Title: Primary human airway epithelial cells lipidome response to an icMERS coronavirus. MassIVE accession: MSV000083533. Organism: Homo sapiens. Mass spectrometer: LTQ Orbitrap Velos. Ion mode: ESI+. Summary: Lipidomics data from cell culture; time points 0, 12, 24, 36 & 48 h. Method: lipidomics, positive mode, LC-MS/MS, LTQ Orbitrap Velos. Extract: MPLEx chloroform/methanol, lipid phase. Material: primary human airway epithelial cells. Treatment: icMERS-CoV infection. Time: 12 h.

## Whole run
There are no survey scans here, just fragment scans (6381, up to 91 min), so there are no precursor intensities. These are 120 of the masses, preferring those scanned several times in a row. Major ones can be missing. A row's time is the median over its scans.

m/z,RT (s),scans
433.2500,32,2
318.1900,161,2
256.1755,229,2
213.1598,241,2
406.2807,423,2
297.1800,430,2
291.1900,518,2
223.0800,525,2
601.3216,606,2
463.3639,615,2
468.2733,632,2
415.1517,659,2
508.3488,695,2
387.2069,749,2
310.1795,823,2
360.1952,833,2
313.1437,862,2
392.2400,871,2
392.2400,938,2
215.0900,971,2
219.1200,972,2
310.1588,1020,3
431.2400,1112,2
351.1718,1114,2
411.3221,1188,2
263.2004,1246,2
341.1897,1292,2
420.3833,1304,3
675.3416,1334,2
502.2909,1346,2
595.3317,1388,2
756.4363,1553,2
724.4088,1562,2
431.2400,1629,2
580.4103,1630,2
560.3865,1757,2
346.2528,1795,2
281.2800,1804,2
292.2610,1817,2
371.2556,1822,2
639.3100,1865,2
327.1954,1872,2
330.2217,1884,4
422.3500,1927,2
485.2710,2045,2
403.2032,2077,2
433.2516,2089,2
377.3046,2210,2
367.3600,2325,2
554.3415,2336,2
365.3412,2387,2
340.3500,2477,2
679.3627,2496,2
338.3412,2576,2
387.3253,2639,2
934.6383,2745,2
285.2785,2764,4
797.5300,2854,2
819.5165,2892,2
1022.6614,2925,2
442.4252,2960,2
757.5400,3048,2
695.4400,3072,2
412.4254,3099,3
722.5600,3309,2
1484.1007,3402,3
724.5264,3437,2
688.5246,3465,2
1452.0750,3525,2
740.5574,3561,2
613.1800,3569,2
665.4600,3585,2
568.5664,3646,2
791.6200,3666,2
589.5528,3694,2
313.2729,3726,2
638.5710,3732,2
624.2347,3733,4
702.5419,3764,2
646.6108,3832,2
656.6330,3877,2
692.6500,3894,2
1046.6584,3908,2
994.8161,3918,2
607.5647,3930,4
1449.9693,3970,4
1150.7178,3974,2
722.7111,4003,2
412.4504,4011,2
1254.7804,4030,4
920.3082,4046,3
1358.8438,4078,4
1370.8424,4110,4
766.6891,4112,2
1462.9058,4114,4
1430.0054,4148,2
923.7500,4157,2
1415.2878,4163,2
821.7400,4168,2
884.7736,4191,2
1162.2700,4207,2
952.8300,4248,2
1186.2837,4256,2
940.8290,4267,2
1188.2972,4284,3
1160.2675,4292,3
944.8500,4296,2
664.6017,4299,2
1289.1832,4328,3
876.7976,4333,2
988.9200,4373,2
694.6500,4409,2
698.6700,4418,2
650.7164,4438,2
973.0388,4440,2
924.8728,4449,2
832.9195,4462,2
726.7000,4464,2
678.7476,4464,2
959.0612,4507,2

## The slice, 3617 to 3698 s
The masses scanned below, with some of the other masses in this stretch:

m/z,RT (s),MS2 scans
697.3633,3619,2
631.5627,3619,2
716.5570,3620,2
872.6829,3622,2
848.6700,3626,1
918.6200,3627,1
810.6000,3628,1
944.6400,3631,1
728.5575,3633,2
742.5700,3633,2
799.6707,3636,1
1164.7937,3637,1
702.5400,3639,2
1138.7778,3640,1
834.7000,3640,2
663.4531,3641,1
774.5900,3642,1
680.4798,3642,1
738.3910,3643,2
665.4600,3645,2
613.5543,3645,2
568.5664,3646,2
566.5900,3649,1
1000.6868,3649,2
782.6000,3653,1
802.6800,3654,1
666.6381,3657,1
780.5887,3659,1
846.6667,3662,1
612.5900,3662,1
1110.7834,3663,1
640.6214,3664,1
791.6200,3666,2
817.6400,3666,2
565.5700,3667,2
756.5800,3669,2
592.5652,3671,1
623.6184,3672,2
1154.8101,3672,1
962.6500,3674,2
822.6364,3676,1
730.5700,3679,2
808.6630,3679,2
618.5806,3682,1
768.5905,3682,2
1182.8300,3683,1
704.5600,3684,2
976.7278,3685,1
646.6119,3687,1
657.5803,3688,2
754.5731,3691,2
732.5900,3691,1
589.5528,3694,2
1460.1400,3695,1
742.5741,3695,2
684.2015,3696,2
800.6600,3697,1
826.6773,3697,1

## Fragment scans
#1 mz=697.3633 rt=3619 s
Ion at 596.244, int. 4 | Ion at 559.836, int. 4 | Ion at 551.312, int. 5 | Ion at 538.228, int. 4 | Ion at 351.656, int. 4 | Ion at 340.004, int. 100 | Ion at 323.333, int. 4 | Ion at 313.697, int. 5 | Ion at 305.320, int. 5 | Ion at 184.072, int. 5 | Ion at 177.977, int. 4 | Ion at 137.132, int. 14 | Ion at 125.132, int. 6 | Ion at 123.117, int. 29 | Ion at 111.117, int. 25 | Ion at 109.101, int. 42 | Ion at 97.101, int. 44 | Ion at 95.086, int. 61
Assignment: Fragments with one fitting formula: 137.132 C10H17+, 125.132 C9H17+, 123.117 C9H15+, 111.117 C8H15+, 109.101 C8H13+, 97.101 C7H13+, 95.086 C7H11+. No formula scored well. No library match.

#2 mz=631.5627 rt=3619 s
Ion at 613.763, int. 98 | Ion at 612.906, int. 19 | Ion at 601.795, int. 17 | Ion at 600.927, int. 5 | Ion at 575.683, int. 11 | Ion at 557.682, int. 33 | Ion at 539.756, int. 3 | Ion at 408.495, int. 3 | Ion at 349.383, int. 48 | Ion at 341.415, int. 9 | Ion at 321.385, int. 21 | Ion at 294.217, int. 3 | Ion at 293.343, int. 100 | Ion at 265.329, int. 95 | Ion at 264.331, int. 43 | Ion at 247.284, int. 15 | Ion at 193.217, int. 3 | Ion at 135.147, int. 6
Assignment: Ion formula C41H75O4+; adduct and structure open. A better scan would help confirm this. Much of the strong signal is not assigned to this ion.

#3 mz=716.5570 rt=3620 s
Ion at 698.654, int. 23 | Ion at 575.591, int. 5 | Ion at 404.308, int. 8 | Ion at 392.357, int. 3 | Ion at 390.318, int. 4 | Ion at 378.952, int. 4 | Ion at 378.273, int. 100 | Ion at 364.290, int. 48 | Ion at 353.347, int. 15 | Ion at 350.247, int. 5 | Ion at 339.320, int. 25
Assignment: Ion formula C40H79NO7P+; adduct and structure open. A better scan would help confirm this.

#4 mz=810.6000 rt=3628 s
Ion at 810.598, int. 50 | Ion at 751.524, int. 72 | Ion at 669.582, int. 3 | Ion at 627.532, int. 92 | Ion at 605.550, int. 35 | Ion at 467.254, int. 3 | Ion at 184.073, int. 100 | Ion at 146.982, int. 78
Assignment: Tentatively the lipid PC 38:4 (C46H84NO8P, [M+H]+). The call may need more than this one scan.
Assigned peaks: m/z 184.073 C5H15NO4P+; m/z 605.550 C39H73O4+; m/z 627.532 C41H71O4+; m/z 751.524 C43H76O8P+ (loss of C3H9N); m/z 810.598 C46H85NO8P+ precursor

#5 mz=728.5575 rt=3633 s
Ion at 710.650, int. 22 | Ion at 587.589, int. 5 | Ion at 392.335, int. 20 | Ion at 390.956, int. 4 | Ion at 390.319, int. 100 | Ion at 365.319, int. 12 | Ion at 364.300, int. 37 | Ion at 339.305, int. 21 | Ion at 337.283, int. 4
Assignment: Ion formula probably C41H79NO7P+. A better scan would help confirm this.

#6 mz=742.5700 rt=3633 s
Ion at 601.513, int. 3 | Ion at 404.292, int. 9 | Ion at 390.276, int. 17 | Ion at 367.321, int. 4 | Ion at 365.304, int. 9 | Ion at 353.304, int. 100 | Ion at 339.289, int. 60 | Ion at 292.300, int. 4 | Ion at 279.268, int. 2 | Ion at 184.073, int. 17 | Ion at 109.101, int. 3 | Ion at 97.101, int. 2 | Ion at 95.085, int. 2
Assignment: Ion formula probably C42H81NO7P+.
Assigned peaks: m/z 184.073 C5H15NO4P+; m/z 292.300 C20H38N+; m/z 339.289 C21H39O3+; m/z 353.304 C22H41O3+; m/z 365.304 C23H41O3+; m/z 390.276 C20H41NO4P+; m/z 404.292 C21H43NO4P+

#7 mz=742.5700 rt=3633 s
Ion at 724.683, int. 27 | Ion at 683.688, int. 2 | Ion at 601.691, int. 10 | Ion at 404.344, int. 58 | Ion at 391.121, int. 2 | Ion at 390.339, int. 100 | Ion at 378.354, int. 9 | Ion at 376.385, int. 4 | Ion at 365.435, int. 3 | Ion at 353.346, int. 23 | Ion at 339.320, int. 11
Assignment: Ion formula probably C42H81NO7P+.

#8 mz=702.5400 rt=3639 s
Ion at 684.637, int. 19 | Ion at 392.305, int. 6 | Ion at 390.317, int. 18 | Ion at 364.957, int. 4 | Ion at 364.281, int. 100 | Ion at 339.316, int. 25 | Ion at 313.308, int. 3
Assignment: Ion formula probably C39H77NO7P+.

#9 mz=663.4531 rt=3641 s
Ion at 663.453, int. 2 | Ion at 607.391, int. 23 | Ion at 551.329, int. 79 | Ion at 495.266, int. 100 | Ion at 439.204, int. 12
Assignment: [M+H]+ of C42H63O4P, probably Tris(2,4-di-tert-butylphenyl)phosphate, CC(C)(C)c1ccc(OP(=O)(Oc2ccc(C(C)(C)C)cc2C(C)(C)C)Oc2ccc(C(C)(C)C)cc2C(C)(C)C)c(C(C)(C)C)c1.
Structure candidates for C42H63O4P [M+H]+, most likely first: Tris(2,4-di-tert-butylphenyl)phosphate, CC(C)(C)c1ccc(OP(=O)(Oc2ccc(C(C)(C)C)cc2C(C)(C)C)Oc2ccc(C(C)(C)C)cc2C(C)(C)C)c(C(C)(C)C)c1, p=0.80; tris(3,5-ditert-butylphenyl) phosphate, CC(C)(C)c1cc(OP(=O)(Oc2cc(C(C)(C)C)cc(C(C)(C)C)c2)Oc2cc(C(C)(C)C)cc(C(C)(C)C)c2)cc(C(C)(C)C)c1, p=0.04; none of these, p=0.16
Assigned peaks: m/z 439.204 C26H32O4P+; m/z 495.266 C30H40O4P+; m/z 551.329 C34H48O4P+; m/z 607.391 C38H56O4P+ (loss of C4H8); m/z 663.453 C42H64O4P+ precursor

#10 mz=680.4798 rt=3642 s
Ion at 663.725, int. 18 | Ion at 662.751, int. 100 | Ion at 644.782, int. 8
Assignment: Ion formula probably C42H67NO4P+. This ion alone may not settle the call. Much of the strong signal is not assigned to this ion.

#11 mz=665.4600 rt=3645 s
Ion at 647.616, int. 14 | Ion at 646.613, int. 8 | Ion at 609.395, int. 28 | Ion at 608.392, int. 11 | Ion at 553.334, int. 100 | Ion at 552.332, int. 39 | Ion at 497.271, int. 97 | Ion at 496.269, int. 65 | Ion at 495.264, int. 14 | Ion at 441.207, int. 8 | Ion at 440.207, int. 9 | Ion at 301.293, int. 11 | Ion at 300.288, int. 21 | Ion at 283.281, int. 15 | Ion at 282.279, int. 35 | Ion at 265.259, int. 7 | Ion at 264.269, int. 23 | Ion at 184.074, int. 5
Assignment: Ion formula probably C42H64O4P+. The selected precursor is its M+2 isotope peak.

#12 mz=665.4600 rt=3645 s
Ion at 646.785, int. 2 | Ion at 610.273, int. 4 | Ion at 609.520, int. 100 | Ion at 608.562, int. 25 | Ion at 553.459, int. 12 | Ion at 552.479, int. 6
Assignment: Ion formula probably C42H64O4P+. The selected precursor is its M+2 isotope peak.

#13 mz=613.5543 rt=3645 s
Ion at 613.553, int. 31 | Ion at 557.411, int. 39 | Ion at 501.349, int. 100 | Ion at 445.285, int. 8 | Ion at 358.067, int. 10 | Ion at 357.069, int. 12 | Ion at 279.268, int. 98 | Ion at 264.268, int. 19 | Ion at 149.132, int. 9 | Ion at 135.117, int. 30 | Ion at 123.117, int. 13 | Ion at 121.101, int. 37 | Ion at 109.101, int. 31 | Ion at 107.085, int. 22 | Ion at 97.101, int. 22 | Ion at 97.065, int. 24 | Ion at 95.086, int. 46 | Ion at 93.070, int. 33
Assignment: Fragments with one fitting formula: 149.132 C11H17+, 135.117 C10H15+, 123.117 C9H15+, 121.101 C9H13+, 109.101 C8H13+, 107.085 C8H11+, 97.101 C7H13+, 95.086 C7H11+, 93.070 C7H9+. No formula scored well. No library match.

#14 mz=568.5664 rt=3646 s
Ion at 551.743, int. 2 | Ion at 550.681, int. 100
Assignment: Ion formula probably C36H74NO3+. Much of the strong signal is not assigned to this ion.

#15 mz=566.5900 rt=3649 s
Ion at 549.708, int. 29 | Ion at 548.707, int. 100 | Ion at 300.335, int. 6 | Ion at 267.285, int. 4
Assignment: Reads as inorganic or metal-containing ion.

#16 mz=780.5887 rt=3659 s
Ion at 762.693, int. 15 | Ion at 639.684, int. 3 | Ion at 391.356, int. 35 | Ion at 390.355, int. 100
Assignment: Likely the lipid PE 40:3 (C45H84NO8P, [M+H-H2O]+).
Assigned peaks: m/z 390.355 C22H48NO4+; m/z 391.356 C26H47O2+

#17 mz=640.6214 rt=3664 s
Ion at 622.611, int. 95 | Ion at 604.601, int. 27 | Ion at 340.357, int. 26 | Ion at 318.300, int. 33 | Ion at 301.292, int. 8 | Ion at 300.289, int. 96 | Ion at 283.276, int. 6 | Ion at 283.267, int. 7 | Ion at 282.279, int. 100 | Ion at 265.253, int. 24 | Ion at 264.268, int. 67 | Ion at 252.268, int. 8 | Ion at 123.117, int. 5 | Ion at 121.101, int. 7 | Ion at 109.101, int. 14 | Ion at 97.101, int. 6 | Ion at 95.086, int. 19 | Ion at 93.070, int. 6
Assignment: Ion C40H82NO4+, likely [M+H]+ of C40H81NO4; structure open. Class: Sphingolipids.
Assigned peaks: m/z 93.070 C7H9+; m/z 95.086 C7H11+; m/z 97.101 C7H13+; m/z 109.101 C8H13+; m/z 121.101 C9H13+; m/z 123.117 C9H15+; m/z 252.268 C17H34N+; m/z 264.268 C18H34N+; m/z 265.253 C18H33O+; m/z 282.279 C18H36NO+; m/z 300.289 C18H38NO2+; m/z 318.300 C18H40NO3+; m/z 340.357 C22H46NO+; m/z 604.601 C40H78NO2+ (loss of 2 H2O); m/z 622.611 C40H80NO3+ (loss of H2O)

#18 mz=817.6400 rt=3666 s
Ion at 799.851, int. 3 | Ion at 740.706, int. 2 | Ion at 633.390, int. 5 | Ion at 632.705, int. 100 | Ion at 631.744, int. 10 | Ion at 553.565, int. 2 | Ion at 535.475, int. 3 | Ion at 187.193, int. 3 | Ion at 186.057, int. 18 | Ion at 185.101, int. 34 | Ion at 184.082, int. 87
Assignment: Ion formula probably C45H90N2O8P+.

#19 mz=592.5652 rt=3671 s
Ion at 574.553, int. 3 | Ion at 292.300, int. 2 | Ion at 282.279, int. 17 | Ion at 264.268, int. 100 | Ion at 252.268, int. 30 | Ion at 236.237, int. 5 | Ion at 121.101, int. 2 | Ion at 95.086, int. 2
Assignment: [M+H]+ of Cer 18:1;O2/20:1, C38H73NO3 (rule-based lipid annotation). Double-bond positions are not determined.
Assigned peaks: m/z 236.237 C16H30N+; m/z 252.268 C17H34N+; m/z 264.268 C18H34N+; m/z 282.279 C18H36NO+

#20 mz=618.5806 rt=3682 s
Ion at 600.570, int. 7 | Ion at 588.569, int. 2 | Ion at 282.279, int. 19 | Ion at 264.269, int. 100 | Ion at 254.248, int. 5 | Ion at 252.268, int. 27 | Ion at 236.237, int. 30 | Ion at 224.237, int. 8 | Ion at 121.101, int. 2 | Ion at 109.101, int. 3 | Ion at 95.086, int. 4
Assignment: [M+H]+ of Cer 40:3;O2, C40H75NO3 (rule-based lipid annotation).
Assigned peaks: m/z 224.237 C15H30N+; m/z 236.237 C16H30N+; m/z 252.268 C17H34N+; m/z 254.248 C16H32NO+; m/z 264.269 C18H34N+; m/z 282.279 C18H36NO+; m/z 600.570 C40H74NO2+ (loss of H2O)

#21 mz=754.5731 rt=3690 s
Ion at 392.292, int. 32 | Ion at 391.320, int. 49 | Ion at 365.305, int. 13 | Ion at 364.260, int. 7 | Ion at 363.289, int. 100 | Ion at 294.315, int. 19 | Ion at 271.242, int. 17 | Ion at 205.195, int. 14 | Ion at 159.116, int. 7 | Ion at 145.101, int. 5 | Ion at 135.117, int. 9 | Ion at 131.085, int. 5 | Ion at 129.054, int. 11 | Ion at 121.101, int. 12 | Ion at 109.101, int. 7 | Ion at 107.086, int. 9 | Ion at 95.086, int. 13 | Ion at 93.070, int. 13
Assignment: Ion formula C43H81NO7P+; adduct and structure open. Class: Glycerophospholipids.
Assigned peaks: m/z 93.070 C7H9+; m/z 95.086 C7H11+; m/z 107.086 C8H11+; m/z 109.101 C8H13+; m/z 121.101 C9H13+; m/z 129.054 C6H9O3+; m/z 131.085 C10H11+; m/z 135.117 C10H15+; m/z 145.101 C11H13+; m/z 159.116 C12H15+; m/z 205.195 C15H25+; m/z 271.242 C20H31+; m/z 294.315 C20H40N+; m/z 363.289 C23H39O3+; m/z 364.260 C18H39NO4P+; m/z 365.305 C23H41O3+; m/z 391.320 C25H43O3+; m/z 392.292 C20H43NO4P+

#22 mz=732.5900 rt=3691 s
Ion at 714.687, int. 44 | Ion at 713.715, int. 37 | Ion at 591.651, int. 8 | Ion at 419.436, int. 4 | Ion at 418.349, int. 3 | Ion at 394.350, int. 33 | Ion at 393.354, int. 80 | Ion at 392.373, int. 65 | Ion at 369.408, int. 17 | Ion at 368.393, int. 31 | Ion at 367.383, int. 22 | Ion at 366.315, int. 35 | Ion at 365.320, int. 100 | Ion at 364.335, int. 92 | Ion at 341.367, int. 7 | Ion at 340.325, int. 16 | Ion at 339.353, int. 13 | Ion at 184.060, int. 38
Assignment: Tentatively the lipid PC O-33:1 (C41H82NO7P, [M+H]+). A better scan would help confirm this.
Assigned peaks: m/z 184.060 C8H10NO4+; m/z 369.408 C25H53O+; m/z 393.354 C29H45+

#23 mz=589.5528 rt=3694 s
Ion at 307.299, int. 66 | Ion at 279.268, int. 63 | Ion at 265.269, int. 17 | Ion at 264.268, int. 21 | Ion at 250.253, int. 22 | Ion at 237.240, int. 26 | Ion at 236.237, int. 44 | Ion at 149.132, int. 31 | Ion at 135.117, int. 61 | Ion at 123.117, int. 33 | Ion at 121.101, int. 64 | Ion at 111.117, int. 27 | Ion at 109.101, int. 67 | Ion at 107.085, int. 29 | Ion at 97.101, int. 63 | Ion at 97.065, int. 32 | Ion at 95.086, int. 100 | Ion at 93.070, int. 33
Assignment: Ion C39H73O3+, likely [M+H]+ of C39H72O3; structure open.
Assigned peaks: m/z 93.070 C7H9+; m/z 95.086 C7H11+; m/z 97.065 C6H9O+; m/z 97.101 C7H13+; m/z 107.085 C8H11+; m/z 109.101 C8H13+; m/z 111.117 C8H15+; m/z 121.101 C9H13+; m/z 123.117 C9H15+; m/z 135.117 C10H15+; m/z 149.132 C11H17+; m/z 279.268 C19H35O+; m/z 307.299 C21H39O+

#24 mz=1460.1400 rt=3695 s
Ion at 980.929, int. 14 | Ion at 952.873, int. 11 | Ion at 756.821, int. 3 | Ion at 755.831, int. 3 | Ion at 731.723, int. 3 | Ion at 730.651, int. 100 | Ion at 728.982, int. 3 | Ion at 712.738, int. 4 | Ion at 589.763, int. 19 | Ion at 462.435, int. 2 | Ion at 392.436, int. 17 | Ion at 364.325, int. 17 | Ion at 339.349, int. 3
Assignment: Ion formula probably C82H161N2O14P2+. This ion alone may not settle the call. Much of the strong signal is not assigned to this ion.

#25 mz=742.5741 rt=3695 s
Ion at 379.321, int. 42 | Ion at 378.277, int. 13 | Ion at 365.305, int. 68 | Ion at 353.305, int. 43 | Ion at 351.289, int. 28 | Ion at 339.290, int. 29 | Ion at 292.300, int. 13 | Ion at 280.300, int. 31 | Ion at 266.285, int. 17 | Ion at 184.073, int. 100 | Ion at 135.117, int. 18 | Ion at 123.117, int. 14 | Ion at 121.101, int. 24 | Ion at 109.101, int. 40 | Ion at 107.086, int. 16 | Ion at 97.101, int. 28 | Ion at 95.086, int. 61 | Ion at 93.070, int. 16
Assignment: Lipid: PC O-34:3 (C42H80NO7P, [M+H]+).
Assigned peaks: m/z 93.070 C7H9+; m/z 95.086 C7H11+; m/z 97.101 C7H13+; m/z 107.086 C8H11+; m/z 109.101 C8H13+; m/z 121.101 C9H13+; m/z 123.117 C9H15+; m/z 135.117 C10H15+; m/z 184.073 C5H15NO4P+; m/z 266.285 C18H36N+; m/z 280.300 C19H38N+; m/z 292.300 C20H38N+; m/z 339.290 C21H39O3+; m/z 351.289 C22H39O3+; m/z 353.305 C22H41O3+; m/z 365.305 C23H41O3+; m/z 378.277 C19H41NO4P+; m/z 379.321 C24H43O3+

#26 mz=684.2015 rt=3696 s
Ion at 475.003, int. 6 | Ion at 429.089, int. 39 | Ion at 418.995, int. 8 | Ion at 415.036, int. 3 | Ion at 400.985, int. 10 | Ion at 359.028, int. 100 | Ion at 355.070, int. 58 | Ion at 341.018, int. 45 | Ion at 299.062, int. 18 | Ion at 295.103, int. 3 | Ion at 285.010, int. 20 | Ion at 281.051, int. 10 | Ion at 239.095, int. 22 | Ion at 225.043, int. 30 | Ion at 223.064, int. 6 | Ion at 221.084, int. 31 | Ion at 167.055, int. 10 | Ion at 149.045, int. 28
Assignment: Reads as siloxane background ion.

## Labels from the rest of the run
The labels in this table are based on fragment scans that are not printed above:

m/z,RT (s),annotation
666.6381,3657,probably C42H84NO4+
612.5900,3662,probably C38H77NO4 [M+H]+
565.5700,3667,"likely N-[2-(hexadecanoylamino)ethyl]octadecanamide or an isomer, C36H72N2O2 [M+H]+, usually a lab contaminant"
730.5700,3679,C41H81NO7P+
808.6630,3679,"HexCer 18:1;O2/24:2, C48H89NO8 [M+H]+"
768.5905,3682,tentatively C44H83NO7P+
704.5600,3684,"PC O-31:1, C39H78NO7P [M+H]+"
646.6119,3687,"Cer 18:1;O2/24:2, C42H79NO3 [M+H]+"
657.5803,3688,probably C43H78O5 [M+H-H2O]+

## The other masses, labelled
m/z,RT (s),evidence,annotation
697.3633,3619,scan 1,unassigned
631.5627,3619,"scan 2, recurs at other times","probably C41H75O4+ (the spectrum may be mixed) (perhaps background, or a peak's tail)"
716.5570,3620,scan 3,probably C40H79NO7P+
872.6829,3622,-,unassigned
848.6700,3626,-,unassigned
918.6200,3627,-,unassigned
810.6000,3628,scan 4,"tentatively PC 38:4, C46H84NO8P [M+H]+"
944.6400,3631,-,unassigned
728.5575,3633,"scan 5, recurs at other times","tentatively C41H79NO7P+ (perhaps background, or a peak's tail)"
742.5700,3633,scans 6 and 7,tentatively C42H81NO7P+
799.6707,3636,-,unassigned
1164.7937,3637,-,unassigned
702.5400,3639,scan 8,tentatively C39H77NO7P+
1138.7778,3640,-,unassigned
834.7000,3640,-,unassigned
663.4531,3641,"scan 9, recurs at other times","likely Tris(2,4-di-tert-butylphenyl)phosphate, C42H63O4P [M+H]+, usually a lab contaminant (perhaps background, or a peak's tail)"
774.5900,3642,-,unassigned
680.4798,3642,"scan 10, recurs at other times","tentatively C42H67NO4P+ (the spectrum may be mixed) (perhaps background, or a peak's tail)"
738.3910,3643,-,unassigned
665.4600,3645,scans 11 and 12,perhaps an isotope peak of C42H64O4P+
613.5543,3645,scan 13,unassigned
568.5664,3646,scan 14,tentatively C36H74NO3+ (the spectrum may be mixed)
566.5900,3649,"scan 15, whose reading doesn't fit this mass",unassigned
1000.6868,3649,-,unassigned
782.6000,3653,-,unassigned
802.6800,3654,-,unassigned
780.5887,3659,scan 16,"likely PE 40:3, C45H84NO8P [M+H-H2O]+"
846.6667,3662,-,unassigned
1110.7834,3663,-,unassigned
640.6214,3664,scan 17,probably C40H81NO4 [M+H]+
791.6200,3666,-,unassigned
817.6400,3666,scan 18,tentatively C45H90N2O8P+
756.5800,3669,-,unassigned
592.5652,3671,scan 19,"Cer 18:1;O2/20:1, C38H73NO3 [M+H]+"
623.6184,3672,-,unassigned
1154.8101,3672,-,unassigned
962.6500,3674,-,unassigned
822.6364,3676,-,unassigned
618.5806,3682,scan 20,"Cer 40:3;O2, C40H75NO3 [M+H]+"
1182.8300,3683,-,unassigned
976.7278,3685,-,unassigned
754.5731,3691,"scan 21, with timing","C43H81NO7P+, though it may just be [M+Na]+ of the molecule that gives 732.5900 (tentatively PC O-33:1)"
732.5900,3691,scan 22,"tentatively PC O-33:1, C41H82NO7P [M+H]+"
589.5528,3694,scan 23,probably C39H72O3 [M+H]+
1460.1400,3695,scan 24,tentatively C82H161N2O14P2+ (the spectrum may be mixed)
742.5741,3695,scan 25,"PC O-34:3, C42H80NO7P [M+H]+"
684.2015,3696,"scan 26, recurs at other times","probably a siloxane background ion (perhaps background, or a peak's tail)"
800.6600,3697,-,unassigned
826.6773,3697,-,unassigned